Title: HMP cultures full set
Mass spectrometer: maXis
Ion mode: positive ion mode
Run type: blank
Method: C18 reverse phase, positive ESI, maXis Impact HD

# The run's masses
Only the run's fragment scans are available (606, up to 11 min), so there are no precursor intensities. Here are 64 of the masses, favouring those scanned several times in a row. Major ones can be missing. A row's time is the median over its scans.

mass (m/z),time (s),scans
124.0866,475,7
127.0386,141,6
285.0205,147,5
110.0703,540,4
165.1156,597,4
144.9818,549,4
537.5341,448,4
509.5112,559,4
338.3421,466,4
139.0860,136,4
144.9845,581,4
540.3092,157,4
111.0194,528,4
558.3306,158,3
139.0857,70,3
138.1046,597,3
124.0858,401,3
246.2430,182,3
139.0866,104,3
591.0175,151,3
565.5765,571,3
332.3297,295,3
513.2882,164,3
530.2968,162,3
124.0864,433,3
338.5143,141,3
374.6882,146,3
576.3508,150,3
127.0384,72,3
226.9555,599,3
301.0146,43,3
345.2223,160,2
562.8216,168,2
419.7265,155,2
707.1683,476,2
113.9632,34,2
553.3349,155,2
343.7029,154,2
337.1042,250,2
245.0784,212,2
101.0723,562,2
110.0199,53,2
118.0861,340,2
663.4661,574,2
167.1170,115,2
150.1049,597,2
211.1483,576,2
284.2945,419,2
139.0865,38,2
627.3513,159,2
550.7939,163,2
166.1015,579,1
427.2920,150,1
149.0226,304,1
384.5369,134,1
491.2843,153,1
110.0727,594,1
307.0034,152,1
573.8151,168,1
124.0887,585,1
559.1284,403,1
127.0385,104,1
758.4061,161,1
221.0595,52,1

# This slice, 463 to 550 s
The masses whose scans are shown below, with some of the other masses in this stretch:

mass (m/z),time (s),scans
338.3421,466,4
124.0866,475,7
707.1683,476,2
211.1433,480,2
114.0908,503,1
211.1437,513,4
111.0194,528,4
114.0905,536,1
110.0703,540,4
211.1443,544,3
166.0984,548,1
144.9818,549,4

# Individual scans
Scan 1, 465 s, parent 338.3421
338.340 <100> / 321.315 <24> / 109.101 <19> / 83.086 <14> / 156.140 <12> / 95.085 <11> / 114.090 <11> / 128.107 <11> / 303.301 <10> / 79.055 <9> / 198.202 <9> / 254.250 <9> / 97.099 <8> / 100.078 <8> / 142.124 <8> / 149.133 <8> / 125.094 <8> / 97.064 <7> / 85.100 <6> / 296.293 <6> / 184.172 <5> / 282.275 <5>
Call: Tentatively the lipid FA 22:1 amide (C22H43NO, [M+H]+).

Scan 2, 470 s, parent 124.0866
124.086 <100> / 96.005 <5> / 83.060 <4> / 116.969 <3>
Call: Ion formula probably C6H10N3+.

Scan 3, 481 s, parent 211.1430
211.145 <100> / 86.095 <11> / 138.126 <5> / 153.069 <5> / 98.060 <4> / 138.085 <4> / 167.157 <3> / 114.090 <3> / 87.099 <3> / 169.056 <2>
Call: Tentatively Cyclo(proline-leucine), CC(C)CC1NC(=O)C2CCCN2C1=O or a related isomer (C11H18N2O2, [M+H]+). Confidence 0.56. Class: Carboxylic acids and derivatives.
Fragment ions:
  211.145 = precursor
  138.126 = C9H16N+ (C2H3NO2 lost)
  114.090 = C6H12NO+ (C5H7NO lost)
  98.060 = C5H8NO+
  86.095 = C5H12N+

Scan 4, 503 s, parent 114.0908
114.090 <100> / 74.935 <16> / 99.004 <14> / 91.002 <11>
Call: Ion formula C6H12NO+; adduct and structure open. A better scan would help confirm this.

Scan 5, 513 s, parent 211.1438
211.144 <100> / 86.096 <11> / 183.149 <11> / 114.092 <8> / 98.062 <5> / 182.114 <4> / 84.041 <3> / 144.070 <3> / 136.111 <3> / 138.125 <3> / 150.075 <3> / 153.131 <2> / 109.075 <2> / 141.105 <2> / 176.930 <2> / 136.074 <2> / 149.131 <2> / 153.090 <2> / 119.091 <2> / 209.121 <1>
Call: Tentatively Cyclo(proline-leucine), CC(C)CC1NC(=O)C2CCCN2C1=O or a related isomer (C11H18N2O2, [M+H]+).

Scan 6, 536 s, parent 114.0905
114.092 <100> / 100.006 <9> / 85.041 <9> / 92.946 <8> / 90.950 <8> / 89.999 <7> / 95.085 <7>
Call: Ion formula probably C6H12NO+. A better scan would help confirm this.

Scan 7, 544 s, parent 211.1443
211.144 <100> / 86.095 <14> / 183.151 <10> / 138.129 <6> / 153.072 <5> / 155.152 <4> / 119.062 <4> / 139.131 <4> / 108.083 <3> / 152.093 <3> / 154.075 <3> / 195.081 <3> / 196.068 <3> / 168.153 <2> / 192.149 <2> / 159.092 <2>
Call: Likely formula C11H18N2O2 ([M+H]+, ion C11H19N2O2+).

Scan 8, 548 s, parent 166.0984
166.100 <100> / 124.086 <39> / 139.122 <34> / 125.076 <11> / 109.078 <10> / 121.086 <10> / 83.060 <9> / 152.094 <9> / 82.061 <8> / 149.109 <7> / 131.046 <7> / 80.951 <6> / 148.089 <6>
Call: By mass alone: 83.060 C4H7N2+.

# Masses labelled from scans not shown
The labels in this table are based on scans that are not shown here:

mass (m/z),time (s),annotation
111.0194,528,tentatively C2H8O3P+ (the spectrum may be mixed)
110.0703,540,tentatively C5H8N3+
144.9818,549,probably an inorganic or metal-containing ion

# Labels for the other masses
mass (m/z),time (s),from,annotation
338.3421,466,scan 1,"tentatively FA 22:1 amide, C22H43NO [M+H]+, usually a lab contaminant"
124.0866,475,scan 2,tentatively C6H10N3+
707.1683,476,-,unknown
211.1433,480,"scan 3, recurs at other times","tentatively Cyclo(proline-leucine) or an isomer, C11H18N2O2 [M+H]+ (perhaps background, or a peak's tail)"
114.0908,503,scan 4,probably C6H12NO+
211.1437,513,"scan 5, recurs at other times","tentatively Cyclo(proline-leucine) or an isomer, C11H18N2O2 [M+H]+ (perhaps background, or a peak's tail)"
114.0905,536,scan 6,tentatively C6H12NO+
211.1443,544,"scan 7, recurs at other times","probably C11H18N2O2 [M+H]+ (perhaps background, or a peak's tail)"
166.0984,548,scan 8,unknown